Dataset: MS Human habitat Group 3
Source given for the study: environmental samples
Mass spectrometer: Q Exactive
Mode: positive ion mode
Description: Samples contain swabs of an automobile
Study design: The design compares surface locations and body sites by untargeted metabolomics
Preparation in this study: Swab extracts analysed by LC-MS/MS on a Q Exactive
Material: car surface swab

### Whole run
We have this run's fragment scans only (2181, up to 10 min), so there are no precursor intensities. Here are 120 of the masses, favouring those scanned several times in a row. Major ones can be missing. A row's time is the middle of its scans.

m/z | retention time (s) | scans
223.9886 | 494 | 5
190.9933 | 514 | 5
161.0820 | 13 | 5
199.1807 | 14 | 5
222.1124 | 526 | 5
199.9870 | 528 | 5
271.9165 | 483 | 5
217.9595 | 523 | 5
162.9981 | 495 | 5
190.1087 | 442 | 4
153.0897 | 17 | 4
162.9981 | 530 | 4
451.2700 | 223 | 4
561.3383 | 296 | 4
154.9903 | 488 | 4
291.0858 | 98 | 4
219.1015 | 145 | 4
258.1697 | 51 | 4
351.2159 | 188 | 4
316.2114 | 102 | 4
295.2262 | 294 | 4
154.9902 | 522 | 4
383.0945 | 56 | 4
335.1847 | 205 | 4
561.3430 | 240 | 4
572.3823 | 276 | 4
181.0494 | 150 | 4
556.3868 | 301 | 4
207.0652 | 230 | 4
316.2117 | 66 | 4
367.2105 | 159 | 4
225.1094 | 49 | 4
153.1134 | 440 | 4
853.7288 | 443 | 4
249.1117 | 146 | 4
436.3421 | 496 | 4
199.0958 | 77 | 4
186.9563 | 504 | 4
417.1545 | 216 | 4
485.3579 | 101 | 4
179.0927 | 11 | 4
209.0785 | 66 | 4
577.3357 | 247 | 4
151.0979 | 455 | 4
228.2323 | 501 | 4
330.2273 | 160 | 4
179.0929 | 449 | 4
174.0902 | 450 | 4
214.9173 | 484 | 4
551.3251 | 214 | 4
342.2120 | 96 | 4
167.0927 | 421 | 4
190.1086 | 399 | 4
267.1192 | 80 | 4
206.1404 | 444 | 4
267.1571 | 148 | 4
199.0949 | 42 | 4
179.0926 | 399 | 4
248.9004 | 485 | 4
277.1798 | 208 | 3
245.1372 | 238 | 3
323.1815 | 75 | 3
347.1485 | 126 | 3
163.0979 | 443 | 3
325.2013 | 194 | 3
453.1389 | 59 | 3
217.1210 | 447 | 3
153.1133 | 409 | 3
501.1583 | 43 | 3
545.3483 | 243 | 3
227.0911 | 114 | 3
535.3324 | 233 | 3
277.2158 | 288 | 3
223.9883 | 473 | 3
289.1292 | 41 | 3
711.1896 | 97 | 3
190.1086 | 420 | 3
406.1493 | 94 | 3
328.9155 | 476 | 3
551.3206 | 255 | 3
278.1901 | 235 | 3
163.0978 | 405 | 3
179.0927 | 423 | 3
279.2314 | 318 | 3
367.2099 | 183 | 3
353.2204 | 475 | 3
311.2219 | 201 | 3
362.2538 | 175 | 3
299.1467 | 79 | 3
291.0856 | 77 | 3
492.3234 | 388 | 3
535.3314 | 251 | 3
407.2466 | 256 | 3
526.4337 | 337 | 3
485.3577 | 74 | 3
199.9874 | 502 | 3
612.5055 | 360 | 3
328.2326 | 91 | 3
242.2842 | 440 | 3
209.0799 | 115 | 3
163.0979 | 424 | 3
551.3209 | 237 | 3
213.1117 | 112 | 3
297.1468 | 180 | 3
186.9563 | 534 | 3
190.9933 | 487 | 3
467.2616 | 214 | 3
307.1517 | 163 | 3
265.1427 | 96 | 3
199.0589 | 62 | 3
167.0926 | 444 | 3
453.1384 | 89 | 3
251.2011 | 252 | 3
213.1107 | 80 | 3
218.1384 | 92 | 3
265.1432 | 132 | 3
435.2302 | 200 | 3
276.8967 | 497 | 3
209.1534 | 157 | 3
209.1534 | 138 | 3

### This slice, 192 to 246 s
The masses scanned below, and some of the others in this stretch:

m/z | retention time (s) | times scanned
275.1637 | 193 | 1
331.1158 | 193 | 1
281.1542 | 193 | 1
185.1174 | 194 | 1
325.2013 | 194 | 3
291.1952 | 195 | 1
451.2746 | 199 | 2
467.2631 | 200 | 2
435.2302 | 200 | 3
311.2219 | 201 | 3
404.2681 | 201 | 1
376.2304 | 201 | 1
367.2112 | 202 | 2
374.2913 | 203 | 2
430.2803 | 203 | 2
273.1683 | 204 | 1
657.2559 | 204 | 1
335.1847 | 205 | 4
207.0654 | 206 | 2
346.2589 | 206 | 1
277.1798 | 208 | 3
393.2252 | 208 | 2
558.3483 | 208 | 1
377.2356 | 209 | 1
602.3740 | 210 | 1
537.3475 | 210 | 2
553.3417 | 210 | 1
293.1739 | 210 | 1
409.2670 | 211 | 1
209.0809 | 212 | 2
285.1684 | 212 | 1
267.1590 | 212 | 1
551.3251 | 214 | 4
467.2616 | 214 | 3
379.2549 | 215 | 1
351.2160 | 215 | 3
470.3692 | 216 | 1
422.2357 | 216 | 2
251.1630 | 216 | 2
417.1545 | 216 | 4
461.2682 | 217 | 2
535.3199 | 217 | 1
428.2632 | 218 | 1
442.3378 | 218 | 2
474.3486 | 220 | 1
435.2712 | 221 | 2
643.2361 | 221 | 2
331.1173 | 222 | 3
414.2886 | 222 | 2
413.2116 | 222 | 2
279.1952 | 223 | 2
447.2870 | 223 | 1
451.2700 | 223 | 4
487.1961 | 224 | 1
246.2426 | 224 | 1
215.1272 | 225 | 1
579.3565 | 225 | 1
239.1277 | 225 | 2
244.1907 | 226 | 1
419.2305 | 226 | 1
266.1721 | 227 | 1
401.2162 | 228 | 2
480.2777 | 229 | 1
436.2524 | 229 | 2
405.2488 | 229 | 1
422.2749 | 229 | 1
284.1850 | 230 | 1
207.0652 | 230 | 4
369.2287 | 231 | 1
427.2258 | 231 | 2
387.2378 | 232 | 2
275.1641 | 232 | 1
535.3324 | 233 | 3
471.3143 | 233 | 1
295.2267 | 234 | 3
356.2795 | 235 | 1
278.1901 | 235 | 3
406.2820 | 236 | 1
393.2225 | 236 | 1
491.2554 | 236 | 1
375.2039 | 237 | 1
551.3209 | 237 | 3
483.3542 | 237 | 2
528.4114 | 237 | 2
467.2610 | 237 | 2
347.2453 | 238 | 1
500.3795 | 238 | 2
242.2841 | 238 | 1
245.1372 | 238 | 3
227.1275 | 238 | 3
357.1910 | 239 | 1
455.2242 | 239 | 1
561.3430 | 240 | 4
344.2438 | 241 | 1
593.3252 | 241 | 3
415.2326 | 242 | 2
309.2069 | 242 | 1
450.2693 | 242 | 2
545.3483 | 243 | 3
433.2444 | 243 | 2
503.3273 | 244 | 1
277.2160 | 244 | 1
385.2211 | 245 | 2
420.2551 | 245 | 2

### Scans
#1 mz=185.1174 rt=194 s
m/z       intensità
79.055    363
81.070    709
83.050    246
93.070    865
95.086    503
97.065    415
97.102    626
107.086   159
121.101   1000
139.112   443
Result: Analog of Allyl hexanoate (C=CCOC(=O)CCCCC); mass difference +27.9949, +CO. Likely C10H16O3, observed as [M+H]+. The formula is firmer than the structure.
Peak formulas, by exact mass: 79.055 = C6H7+; 81.070 = C6H9+; 83.050 = C5H7O+; 93.070 = C7H9+ loss of C3H8O3; 95.086 = C7H11+ loss of C3H6O3; 97.065 = C6H9O+ loss of C4H8O2; 97.102 = C7H13+ loss of C3H4O3; 121.101 = C9H13+ loss of CH2O2 + H2O; 139.112 = C9H15O+ loss of CH2O2

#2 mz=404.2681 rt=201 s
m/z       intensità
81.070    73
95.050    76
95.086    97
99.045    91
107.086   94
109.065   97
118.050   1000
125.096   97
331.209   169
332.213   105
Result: Small ions: 118.050 C4H8NO3+, 109.065 C7H9O+, 107.086 C8H11+, 99.045 C5H7O2+, 95.086 C7H11+, 95.050 C6H7O+, 81.070 C6H9+.

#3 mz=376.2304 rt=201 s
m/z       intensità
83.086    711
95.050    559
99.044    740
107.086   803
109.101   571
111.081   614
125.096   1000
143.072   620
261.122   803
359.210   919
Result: Small ions: 111.081 C7H11O+, 109.101 C8H13+, 107.086 C8H11+, 99.044 C5H7O2+, 95.050 C6H7O+, 83.086 C6H11+.

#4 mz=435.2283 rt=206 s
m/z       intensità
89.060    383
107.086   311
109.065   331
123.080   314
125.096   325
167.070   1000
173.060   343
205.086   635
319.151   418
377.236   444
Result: Small ions: 109.065 C7H9O+, 107.086 C8H11+, 89.060 C4H9O2+. Often a marker: 89.060 (polyethylene glycol unit); isomers are possible.

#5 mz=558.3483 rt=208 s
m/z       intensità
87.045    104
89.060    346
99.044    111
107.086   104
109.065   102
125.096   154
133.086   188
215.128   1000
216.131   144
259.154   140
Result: C25H52NO12+; most likely C25H48O12 as [M+NH4]+. No structure assigned.
Structure candidates for C25H48O12 [M+NH4]+, most likely first: O=C(O)CCCCCCCC(=O)OCCOCCOCCOCCOCCOCCOCCOCCO (in silico) (9%); O=C(CCCCCCCC(=O)OCCOCCOCCOCCO)OCCOCCOCCOCCO (in silico) (4%); other (87%)
Peak formulas, by exact mass: 87.045 = C4H7O2+; 89.060 = C4H9O2+; 99.044 = C5H7O2+; 107.086 = C8H11+; 109.065 = C7H9O+; 133.086 = C6H13O3+; 215.128 = C11H19O4+; 259.154 = C13H23O5+

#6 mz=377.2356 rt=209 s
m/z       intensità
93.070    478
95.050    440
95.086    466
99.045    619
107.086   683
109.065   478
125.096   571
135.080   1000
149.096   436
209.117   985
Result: Small ions: 149.096 C10H13O+, 109.065 C7H9O+, 107.086 C8H11+, 99.045 C5H7O2+, 95.086 C7H11+, 95.050 C6H7O+, 93.070 C7H9+. Ranked ion formulas (unconfirmed): C19H37O5S+ 0.20.

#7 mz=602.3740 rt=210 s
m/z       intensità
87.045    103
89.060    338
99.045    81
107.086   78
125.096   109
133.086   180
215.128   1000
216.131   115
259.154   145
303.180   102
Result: C27H56NO13+; most likely C27H52O13 as [M+NH4]+. No structure assigned.
Structure candidates for C27H52O13 [M+NH4]+, most likely first: O=C(O)CCCCCCCC(=O)OCCOCCOCCOCCOCCOCCOCCOCCOCCO (in silico) (15%); O=C(CCCCCCCC(=O)OCCOCCOCCOCCOCCO)OCCOCCOCCOCCO (in silico) (7%); other (78%)
Peak formulas, by exact mass: 87.045 = C4H7O2+; 89.060 = C4H9O2+; 99.045 = C5H7O2+; 107.086 = C8H11+; 133.086 = C6H13O3+; 215.128 = C11H19O4+; 259.154 = C13H23O5+; 303.180 = C15H27O6+

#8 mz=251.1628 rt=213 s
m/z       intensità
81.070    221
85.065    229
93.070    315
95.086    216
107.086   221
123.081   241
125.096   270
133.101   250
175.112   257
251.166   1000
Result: Composition C15H23O3+; not identified further.
Peak formulas, by exact mass: 81.070 = C6H9+; 85.065 = C5H9O+; 93.070 = C7H9+; 95.086 = C7H11+; 107.086 = C8H11+; 133.101 = C10H13+; 175.112 = C12H15O+ loss of C3H8O2; 251.166 = C15H23O3+ precursor

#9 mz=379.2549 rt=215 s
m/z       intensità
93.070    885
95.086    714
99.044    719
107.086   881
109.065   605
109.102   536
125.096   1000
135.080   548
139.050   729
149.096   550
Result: Small ions: 149.096 C10H13O+, 139.050 C6H7N2O2+, 109.102 C8H13+, 109.065 C7H9O+, 107.086 C8H11+, 99.044 C5H7O2+, 95.086 C7H11+, 93.070 C7H9+.

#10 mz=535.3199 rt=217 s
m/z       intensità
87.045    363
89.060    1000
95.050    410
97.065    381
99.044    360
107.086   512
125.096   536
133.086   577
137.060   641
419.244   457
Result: Small ions: 133.086 C6H13O3+, 107.086 C8H11+, 99.044 C5H7O2+, 97.065 C6H9O+, 95.050 C6H7O+, 89.060 C4H9O2+, 87.045 C4H7O2+. Often a marker: 133.086 (polyethylene glycol unit), 89.060 (polyethylene glycol unit); isomers are possible.

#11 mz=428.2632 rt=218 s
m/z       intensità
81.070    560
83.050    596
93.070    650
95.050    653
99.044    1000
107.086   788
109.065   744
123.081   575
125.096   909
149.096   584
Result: Composition C22H38NO7+; not identified further.
Peak formulas, by exact mass: 81.070 = C6H9+; 83.050 = C5H7O+; 93.070 = C7H9+; 95.050 = C6H7O+; 99.044 = C5H7O2+; 107.086 = C8H11+; 109.065 = C7H9O+; 149.096 = C10H13O+

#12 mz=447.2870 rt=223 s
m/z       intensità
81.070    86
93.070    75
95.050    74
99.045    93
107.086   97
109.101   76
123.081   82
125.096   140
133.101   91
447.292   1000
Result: Small ions: 133.101 C10H13+, 109.101 C8H13+, 107.086 C8H11+, 99.045 C5H7O2+, 95.050 C6H7O+, 93.070 C7H9+, 81.070 C6H9+.

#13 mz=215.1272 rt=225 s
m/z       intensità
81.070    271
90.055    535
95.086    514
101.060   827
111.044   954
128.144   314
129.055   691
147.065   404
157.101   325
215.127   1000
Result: C11H19O4+; most likely C11H18O4 as [M+H]+. No structure assigned.
Peak formulas, by exact mass: 81.070 = C6H9+; 95.086 = C7H11+; 101.060 = C5H9O2+; 111.044 = C6H7O2+; 129.055 = C6H9O3+ loss of C5H10O; 147.065 = C6H11O4+ loss of C5H8; 215.127 = C11H19O4+ precursor

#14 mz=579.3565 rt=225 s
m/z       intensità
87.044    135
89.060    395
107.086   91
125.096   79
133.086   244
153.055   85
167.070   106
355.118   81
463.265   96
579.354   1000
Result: Small ions: 153.055 C8H9O3+, 133.086 C6H13O3+, 107.086 C8H11+, 89.060 C4H9O2+, 87.044 C4H7O2+. Often a marker: 133.086 (polyethylene glycol unit), 89.060 (polyethylene glycol unit); isomers are possible.

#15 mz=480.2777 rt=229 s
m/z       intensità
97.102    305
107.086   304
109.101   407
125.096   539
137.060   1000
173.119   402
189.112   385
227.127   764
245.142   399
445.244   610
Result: Composition C22H42NO10+; not identified further.
Peak formulas, by exact mass: 97.102 = C7H13+; 107.086 = C8H11+; 109.101 = C8H13+; 137.060 = C8H9O2+; 173.119 = C12H15N+•; 189.112 = C9H17O4+; 227.127 = C12H19O4+; 245.142 = C15H19NO2+•; 445.244 = C22H37O9+ loss of H2O + NH3

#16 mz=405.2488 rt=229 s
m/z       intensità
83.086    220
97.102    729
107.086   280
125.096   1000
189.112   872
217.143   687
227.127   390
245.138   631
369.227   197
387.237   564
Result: Ion formula probably C20H37O8+.
Peak formulas, by exact mass: 83.086 = C6H11+; 97.102 = C7H13+; 107.086 = C8H11+; 189.112 = C9H17O4+; 217.143 = C11H21O4+; 227.127 = C12H19O4+; 245.138 = C12H21O5+; 369.227 = C20H33O6+ loss of 2 H2O; 387.237 = C20H35O7+ loss of H2O

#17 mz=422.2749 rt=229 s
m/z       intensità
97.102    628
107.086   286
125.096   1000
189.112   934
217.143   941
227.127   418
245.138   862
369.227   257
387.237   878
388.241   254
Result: Ion formula probably C20H40NO8+.
Peak formulas, by exact mass: 97.102 = C7H13+; 107.086 = C8H11+; 189.112 = C9H17O4+; 217.143 = C11H21O4+; 227.127 = C12H19O4+; 245.138 = C12H21O5+; 369.227 = C20H33O6+ loss of 2 H2O + NH3; 387.237 = C20H35O7+ loss of H2O + NH3

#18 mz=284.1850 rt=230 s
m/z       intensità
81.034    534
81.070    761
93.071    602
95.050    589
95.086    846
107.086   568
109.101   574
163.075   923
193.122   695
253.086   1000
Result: Composition C15H26NO4+; not identified further.
Peak formulas, by exact mass: 81.034 = C5H5O+; 81.070 = C6H9+; 93.071 = C7H9+; 95.050 = C6H7O+; 95.086 = C7H11+; 107.086 = C8H11+; 109.101 = C8H13+; 193.122 = C12H17O2+ loss of C3H9NO2

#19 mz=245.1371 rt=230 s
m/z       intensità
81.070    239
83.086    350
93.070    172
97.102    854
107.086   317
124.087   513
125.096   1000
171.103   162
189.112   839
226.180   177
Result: Ranked ion formulas (unconfirmed): C12H21O5+ 0.78. If right, neutral C12H20O5, [M+H]+. If C12H21O5+: fragment formulas: 189.112 C9H17O4+, 107.086 C8H11+, 97.102 C7H13+, 93.070 C7H9+, 83.086 C6H11+, 81.070 C6H9+. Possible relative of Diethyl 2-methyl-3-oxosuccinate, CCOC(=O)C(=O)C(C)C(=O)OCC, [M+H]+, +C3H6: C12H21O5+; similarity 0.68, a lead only.

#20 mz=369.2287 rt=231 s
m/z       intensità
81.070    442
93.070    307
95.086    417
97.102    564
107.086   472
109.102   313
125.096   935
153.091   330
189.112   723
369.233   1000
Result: Small ions: 109.102 C8H13+, 107.086 C8H11+, 97.102 C7H13+, 95.086 C7H11+, 93.070 C7H9+, 81.070 C6H9+.

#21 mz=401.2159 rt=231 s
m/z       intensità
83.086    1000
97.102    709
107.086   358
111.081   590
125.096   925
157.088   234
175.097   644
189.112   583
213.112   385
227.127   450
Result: Ranked ion formulas (unconfirmed): C20H33O8+ 0.75. If right, neutral C20H32O8, [M+H]+. If C20H33O8+: assigned product ions: 227.127 C12H19O4+, 213.112 C11H17O4+, 189.112 C9H17O4+, 175.097 C8H15O4+, 111.081 C7H11O+, 107.086 C8H11+, 97.102 C7H13+, 83.086 C6H11+.

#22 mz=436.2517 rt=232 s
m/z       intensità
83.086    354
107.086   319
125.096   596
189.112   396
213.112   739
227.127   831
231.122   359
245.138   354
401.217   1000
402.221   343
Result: Ion formula probably C20H38NO9+.
Peak formulas, by exact mass: 83.086 = C6H11+; 107.086 = C8H11+; 189.112 = C9H17O4+; 213.112 = C11H17O4+; 227.127 = C12H19O4+; 245.138 = C12H21O5+; 401.217 = C20H33O8+ loss of H2O + NH3

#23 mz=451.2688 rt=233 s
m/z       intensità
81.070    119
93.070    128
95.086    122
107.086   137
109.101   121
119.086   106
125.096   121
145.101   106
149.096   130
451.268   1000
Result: Ion formula probably C25H39O7+. This scan alone may not settle the call.
Peak formulas, by exact mass: 81.070 = C6H9+; 93.070 = C7H9+; 95.086 = C7H11+; 107.086 = C8H11+; 109.101 = C8H13+; 119.086 = C9H11+; 145.101 = C11H13+; 149.096 = C10H13O+; 451.268 = C25H39O7+ precursor

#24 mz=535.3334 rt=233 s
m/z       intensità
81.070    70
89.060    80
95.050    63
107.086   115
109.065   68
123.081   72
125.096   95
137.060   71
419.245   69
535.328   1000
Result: Small ions: 109.065 C7H9O+, 107.086 C8H11+, 95.050 C6H7O+, 89.060 C4H9O2+, 81.070 C6H9+. Often a marker: 89.060 (polyethylene glycol unit); isomers are possible. Ranked ion formulas (unconfirmed): C24H47N4O9+ 0.12.

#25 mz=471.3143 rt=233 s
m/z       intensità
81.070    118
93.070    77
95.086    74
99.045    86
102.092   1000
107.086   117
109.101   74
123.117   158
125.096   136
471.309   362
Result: Small ions: 123.117 C9H15+, 109.101 C8H13+, 107.086 C8H11+, 102.092 C5H12NO+, 99.045 C5H7O2+, 95.086 C7H11+, 93.070 C7H9+, 81.070 C6H9+.

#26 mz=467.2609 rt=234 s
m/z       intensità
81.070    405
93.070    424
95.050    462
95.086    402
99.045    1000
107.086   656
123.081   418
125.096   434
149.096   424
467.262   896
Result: Small ions: 149.096 C10H13O+, 107.086 C8H11+, 99.045 C5H7O2+, 95.086 C7H11+, 95.050 C6H7O+, 93.070 C7H9+, 81.070 C6H9+. Ranked ion formulas (unconfirmed): C29H39O3S+ 0.24; C23H40NaO8+ 0.09.

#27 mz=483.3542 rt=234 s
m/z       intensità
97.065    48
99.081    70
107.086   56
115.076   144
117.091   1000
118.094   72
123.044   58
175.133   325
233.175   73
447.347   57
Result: Likely PPG (8), CC(O)COC(C)COC(C)COC(C)COC(C)COC(C)COC(C)COC(C)CO or a close isomer (C24H50O9, [M+H]+). Class: Organooxygen compounds.
Structure candidates for C24H50O9 [M+H]+, most likely first: PPG (8), CC(O)COC(C)COC(C)COC(C)COC(C)COC(C)COC(C)COC(C)CO (32%); CC(O)COC(C)COC(C)COC(C)COCC(C)OCC(C)OCC(C)OCC(C)O (6%); other (62%)
Peak formulas, by exact mass: 97.065 = C6H9O+; 99.081 = C6H11O+; 107.086 = C8H11+; 115.076 = C6H11O2+; 117.091 = C6H13O2+; 123.044 = C7H7O2+; 175.133 = C9H19O3+; 233.175 = C12H25O4+

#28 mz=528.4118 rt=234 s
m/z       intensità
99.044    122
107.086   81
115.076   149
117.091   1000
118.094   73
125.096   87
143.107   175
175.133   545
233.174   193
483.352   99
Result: C26H58NO9+; most likely C26H54O9 as [M+NH4]+. No structure assigned. This scan alone may not settle the call.
Structure candidates for C26H54O9 [M+NH4]+, most likely first: CCOCC(C)OCC(C)OCC(C)OCC(C)OCC(C)OCC(C)OCC(C)OCC(C)O (17%); CCOC(C)COC(C)COC(C)COC(C)COC(C)COC(C)COC(C)COC(C)CO (10%); other (73%)
Peak formulas, by exact mass: 99.044 = C5H7O2+; 107.086 = C8H11+; 115.076 = C6H11O2+; 117.091 = C6H13O2+; 143.107 = C8H15O2+; 175.133 = C9H19O3+; 233.174 = C12H25O4+; 483.352 = C24H51O9+ loss of C2H7N

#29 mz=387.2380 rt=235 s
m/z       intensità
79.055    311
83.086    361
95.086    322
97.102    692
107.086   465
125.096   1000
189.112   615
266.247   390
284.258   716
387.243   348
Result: Ion formula probably C20H35O7+. This scan alone may not settle the call.
Peak formulas, by exact mass: 79.055 = C6H7+; 83.086 = C6H11+; 95.086 = C7H11+; 97.102 = C7H13+; 107.086 = C8H11+; 189.112 = C9H17O4+

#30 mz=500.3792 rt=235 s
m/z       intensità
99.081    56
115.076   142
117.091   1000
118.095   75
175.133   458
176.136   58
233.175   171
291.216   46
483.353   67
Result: Elutes with scan 27, and together they fit one molecule, C24H50O9, as [M+H]+ there and [M+NH4]+ here. Likely PPG (8), CC(O)COC(C)COC(C)COC(C)COC(C)COC(C)COC(C)COC(C)CO (C24H50O9, [M+NH4]+).
Structure candidates for C24H50O9 [M+NH4]+, most likely first: PPG (8), CC(O)COC(C)COC(C)COC(C)COC(C)COC(C)COC(C)COC(C)CO (77%); OCCCOCCCOCCCOCCCOCCCOCCCOCCCOCCCO (5%); CC(O)COC(C)COC(C)COC(C)COCC(C)OCC(C)OCC(C)OCC(C)O (4%); other (14%)
Peak formulas, by exact mass: 99.081 = C6H11O+; 115.076 = C6H11O2+; 117.091 = C6H13O2+; 175.133 = C9H19O3+; 233.175 = C12H25O4+; 483.353 = C24H51O9+ loss of NH3

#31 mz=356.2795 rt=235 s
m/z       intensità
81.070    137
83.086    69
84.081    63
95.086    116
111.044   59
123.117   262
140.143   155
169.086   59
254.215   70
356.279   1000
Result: C20H38NO4+; most likely C20H37NO4 as [M+H]+. No structure assigned. Class: Fatty Acyls. This scan alone may not settle the call.
Structure candidates for C20H37NO4 [M+H]+, most likely first: COC(=O)CCCCCCCCC(=O)OC1CC(C)(C)NC(C)(C)C1 (in silico) (18%); other (82%)
Peak formulas, by exact mass: 81.070 = C6H9+; 83.086 = C6H11+; 84.081 = C5H10N+; 95.086 = C7H11+; 111.044 = C6H7O2+; 123.117 = C9H15+; 140.143 = C9H18N+; 169.086 = C9H13O3+; 356.279 = C20H38NO4+ precursor

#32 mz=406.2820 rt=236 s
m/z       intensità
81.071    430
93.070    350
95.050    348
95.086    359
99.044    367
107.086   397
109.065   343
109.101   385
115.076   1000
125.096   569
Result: Small ions: 115.076 C6H11O2+, 109.101 C8H13+, 109.065 C7H9O+, 107.086 C8H11+, 99.044 C5H7O2+, 95.086 C7H11+, 95.050 C6H7O+, 93.070 C7H9+, 81.071 C6H9+.

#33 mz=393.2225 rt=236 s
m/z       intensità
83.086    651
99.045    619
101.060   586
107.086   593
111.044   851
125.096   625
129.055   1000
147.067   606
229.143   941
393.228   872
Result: Small ions: 147.067 C7H7N4+, 129.055 C6H9O3+, 111.044 C6H7O2+, 107.086 C8H11+, 101.060 C5H9O2+, 99.045 C5H7O2+, 83.086 C6H11+.

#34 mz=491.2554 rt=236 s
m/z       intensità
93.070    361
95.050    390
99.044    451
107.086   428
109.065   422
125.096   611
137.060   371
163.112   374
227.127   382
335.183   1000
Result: Small ions: 163.112 C11H15O+, 109.065 C7H9O+, 107.086 C8H11+, 99.044 C5H7O2+, 95.050 C6H7O+, 93.070 C7H9+.

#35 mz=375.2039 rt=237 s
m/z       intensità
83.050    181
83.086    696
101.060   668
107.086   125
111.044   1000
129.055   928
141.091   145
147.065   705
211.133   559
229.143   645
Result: Small ions: 141.091 C8H13O2+, 129.055 C6H9O3+, 111.044 C6H7O2+, 107.086 C8H11+, 101.060 C5H9O2+, 83.086 C6H11+, 83.050 C5H7O+.

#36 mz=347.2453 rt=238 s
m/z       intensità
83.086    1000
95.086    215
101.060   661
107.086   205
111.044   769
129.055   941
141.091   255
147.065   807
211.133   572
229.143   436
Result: Small ions: 141.091 C8H13O2+, 129.055 C6H9O3+, 111.044 C6H7O2+, 107.086 C8H11+, 101.060 C5H9O2+, 95.086 C7H11+, 83.086 C6H11+.

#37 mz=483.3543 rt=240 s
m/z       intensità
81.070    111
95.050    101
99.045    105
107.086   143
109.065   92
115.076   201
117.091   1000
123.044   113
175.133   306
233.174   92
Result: Likely PPG (8), CC(O)COC(C)COC(C)COC(C)COC(C)COC(C)COC(C)COC(C)CO or a close isomer (C24H50O9, [M+H]+). Class: Organooxygen compounds.
Structure candidates for C24H50O9 [M+H]+, most likely first: PPG (8), CC(O)COC(C)COC(C)COC(C)COC(C)COC(C)COC(C)COC(C)CO (31%); CC(O)COC(C)COC(C)COC(C)COCC(C)OCC(C)OCC(C)OCC(C)O (6%); other (63%)
Peak formulas, by exact mass: 81.070 = C6H9+; 95.050 = C6H7O+; 99.045 = C5H7O2+; 107.086 = C8H11+; 109.065 = C7H9O+; 115.076 = C6H11O2+; 117.091 = C6H13O2+; 123.044 = C7H7O2+; 175.133 = C9H19O3+

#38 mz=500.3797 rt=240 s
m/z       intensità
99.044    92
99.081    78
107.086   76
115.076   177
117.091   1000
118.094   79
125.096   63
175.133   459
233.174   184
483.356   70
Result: Appears at about the same time as scan 27, and the two masses fit one molecule, C24H50O9, as [M+H]+ there and [M+NH4]+ here. Likely PPG (8), CC(O)COC(C)COC(C)COC(C)COC(C)COC(C)COC(C)COC(C)CO (C24H50O9, [M+NH4]+). Class: Organooxygen compounds.
Structure candidates for C24H50O9 [M+NH4]+, most likely first: PPG (8), CC(O)COC(C)COC(C)COC(C)COC(C)COC(C)COC(C)COC(C)CO (72%); OCCCOCCCOCCCOCCCOCCCOCCCOCCCOCCCO (5%); CC(O)COC(C)COC(C)COC(C)COCC(C)OCC(C)OCC(C)OCC(C)O (4%); other (19%)
Peak formulas, by exact mass: 99.044 = C5H7O2+; 99.081 = C6H11O+; 107.086 = C8H11+; 115.076 = C6H11O2+; 117.091 = C6H13O2+; 175.133 = C9H19O3+; 233.174 = C12H25O4+

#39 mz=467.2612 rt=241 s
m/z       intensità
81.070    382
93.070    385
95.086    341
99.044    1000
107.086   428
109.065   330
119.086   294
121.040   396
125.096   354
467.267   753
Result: Small ions: 119.086 C9H11+, 109.065 C7H9O+, 107.086 C8H11+, 99.044 C5H7O2+, 95.086 C7H11+, 93.070 C7H9+, 81.070 C6H9+.

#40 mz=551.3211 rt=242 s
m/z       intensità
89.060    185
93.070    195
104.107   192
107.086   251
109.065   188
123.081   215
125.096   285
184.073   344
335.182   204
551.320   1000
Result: Small ions: 109.065 C7H9O+, 107.086 C8H11+, 104.107 C5H14NO+, 93.070 C7H9+, 89.060 C4H9O2+. Often a marker: 104.107 (choline), 89.060 (polyethylene glycol unit); isomers are possible.

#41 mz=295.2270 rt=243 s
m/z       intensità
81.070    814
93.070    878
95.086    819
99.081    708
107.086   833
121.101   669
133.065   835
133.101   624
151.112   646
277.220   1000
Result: C18H31O3+; most likely C18H30O3 as [M+H]+. No structure assigned.
Peak formulas, by exact mass: 81.070 = C6H9+; 93.070 = C7H9+; 95.086 = C7H11+; 99.081 = C6H11O+; 107.086 = C8H11+; 121.101 = C9H13+; 133.065 = C9H9O+; 133.101 = C10H13+; 151.112 = C10H15O+

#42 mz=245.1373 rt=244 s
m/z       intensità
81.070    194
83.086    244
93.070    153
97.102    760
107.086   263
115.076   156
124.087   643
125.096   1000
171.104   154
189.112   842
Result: Mass differences fit C6H10O5 to 83.086. Ranked ion formulas (unconfirmed): C12H21O5+ 0.83. If right, neutral C12H20O5, [M+H]+. If C12H21O5+: fragments: 189.112 C9H17O4+, 115.076 C6H11O2+, 107.086 C8H11+, 97.102 C7H13+, 93.070 C7H9+, 83.086 C6H11+, 81.070 C6H9+. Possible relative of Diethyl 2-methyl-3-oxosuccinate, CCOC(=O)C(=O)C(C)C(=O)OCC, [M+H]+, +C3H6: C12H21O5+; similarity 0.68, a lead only.

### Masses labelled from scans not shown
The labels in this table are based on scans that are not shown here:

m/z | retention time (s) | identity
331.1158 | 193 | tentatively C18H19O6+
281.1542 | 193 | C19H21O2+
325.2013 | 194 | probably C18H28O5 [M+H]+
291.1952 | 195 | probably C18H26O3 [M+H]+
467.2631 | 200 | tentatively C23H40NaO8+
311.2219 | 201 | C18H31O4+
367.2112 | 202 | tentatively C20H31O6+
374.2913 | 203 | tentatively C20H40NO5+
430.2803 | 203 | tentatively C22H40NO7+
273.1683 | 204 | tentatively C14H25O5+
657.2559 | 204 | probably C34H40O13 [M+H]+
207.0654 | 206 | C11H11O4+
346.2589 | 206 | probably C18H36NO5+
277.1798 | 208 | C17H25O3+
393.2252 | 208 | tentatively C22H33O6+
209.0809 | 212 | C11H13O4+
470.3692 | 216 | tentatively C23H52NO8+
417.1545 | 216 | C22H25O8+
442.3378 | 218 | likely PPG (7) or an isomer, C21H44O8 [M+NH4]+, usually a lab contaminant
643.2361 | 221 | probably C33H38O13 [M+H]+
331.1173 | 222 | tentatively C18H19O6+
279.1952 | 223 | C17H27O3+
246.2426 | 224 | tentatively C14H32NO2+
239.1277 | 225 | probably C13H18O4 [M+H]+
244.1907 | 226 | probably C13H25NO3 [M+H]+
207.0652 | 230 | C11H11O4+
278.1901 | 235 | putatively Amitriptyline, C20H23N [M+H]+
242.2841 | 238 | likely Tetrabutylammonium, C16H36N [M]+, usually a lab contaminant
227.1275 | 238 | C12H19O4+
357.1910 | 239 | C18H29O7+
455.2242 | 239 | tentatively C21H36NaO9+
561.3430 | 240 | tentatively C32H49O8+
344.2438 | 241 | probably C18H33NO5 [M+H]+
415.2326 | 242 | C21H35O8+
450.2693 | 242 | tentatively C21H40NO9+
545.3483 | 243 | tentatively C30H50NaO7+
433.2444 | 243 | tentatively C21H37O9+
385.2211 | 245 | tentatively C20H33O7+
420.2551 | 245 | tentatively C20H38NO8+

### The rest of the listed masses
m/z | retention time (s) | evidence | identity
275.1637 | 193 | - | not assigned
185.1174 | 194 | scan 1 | probably C10H16O3 [M+H]+
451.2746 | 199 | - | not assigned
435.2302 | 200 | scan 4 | not assigned
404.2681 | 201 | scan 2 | not assigned
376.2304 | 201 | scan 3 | not assigned
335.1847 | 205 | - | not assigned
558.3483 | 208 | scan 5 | probably C25H48O12 [M+NH4]+
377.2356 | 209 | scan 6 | not assigned
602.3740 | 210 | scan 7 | probably C27H52O13 [M+NH4]+
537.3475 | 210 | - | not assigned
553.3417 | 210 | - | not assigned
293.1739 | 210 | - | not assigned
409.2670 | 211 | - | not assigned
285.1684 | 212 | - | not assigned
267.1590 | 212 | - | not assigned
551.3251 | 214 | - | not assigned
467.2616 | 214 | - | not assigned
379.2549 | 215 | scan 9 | not assigned
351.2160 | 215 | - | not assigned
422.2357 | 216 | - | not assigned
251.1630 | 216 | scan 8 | C15H23O3+
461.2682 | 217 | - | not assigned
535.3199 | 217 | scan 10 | not assigned
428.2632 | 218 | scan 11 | C22H38NO7+
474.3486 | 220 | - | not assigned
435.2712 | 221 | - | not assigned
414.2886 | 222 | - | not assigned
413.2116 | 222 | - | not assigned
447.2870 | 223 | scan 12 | not assigned
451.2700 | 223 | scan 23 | tentatively C25H39O7+
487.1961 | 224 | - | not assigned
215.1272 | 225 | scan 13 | probably C11H18O4 [M+H]+
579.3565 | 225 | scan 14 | not assigned
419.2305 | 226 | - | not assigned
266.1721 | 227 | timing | probably [M+Na]+ of the molecule that gives 244.1907 (C13H25NO3)
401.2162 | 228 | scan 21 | not assigned
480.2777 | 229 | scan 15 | C22H42NO10+
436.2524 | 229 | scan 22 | tentatively C20H38NO9+
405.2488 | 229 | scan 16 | tentatively C20H37O8+
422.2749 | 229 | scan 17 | tentatively C20H40NO8+
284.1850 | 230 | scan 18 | C15H26NO4+
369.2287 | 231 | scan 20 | not assigned
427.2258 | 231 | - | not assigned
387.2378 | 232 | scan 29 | tentatively C20H35O7+
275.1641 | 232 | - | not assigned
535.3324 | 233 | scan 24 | not assigned
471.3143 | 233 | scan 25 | not assigned
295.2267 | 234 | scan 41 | probably C18H30O3 [M+H]+
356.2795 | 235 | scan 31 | probably C20H37NO4 [M+H]+
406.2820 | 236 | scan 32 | not assigned
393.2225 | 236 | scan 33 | not assigned
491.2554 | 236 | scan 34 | not assigned
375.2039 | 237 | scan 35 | not assigned
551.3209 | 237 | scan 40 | not assigned
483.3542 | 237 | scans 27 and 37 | likely PPG (8) or an isomer, C24H50O9 [M+H]+, usually a lab contaminant
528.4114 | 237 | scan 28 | probably C26H54O9 [M+NH4]+
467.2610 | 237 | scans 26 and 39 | not assigned
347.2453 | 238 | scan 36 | not assigned
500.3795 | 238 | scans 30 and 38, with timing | probably [M+NH4]+ of the molecule that gives 483.3542 (likely PPG (8) or an isomer), usually a lab contaminant
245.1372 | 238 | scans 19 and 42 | not assigned
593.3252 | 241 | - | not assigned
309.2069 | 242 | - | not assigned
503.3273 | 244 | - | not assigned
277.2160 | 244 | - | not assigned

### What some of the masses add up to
- At 226 s, 2 masses probably come from one molecule, C13H25NO3: 244.1907 [M+H]+ and 266.1721 [M+Na]+.
- At 237 s, 2 masses probably come from one molecule, likely PPG (8) or an isomer (C24H50O9), usually a lab contaminant: 483.3542 [M+H]+ and 500.3795 [M+NH4]+.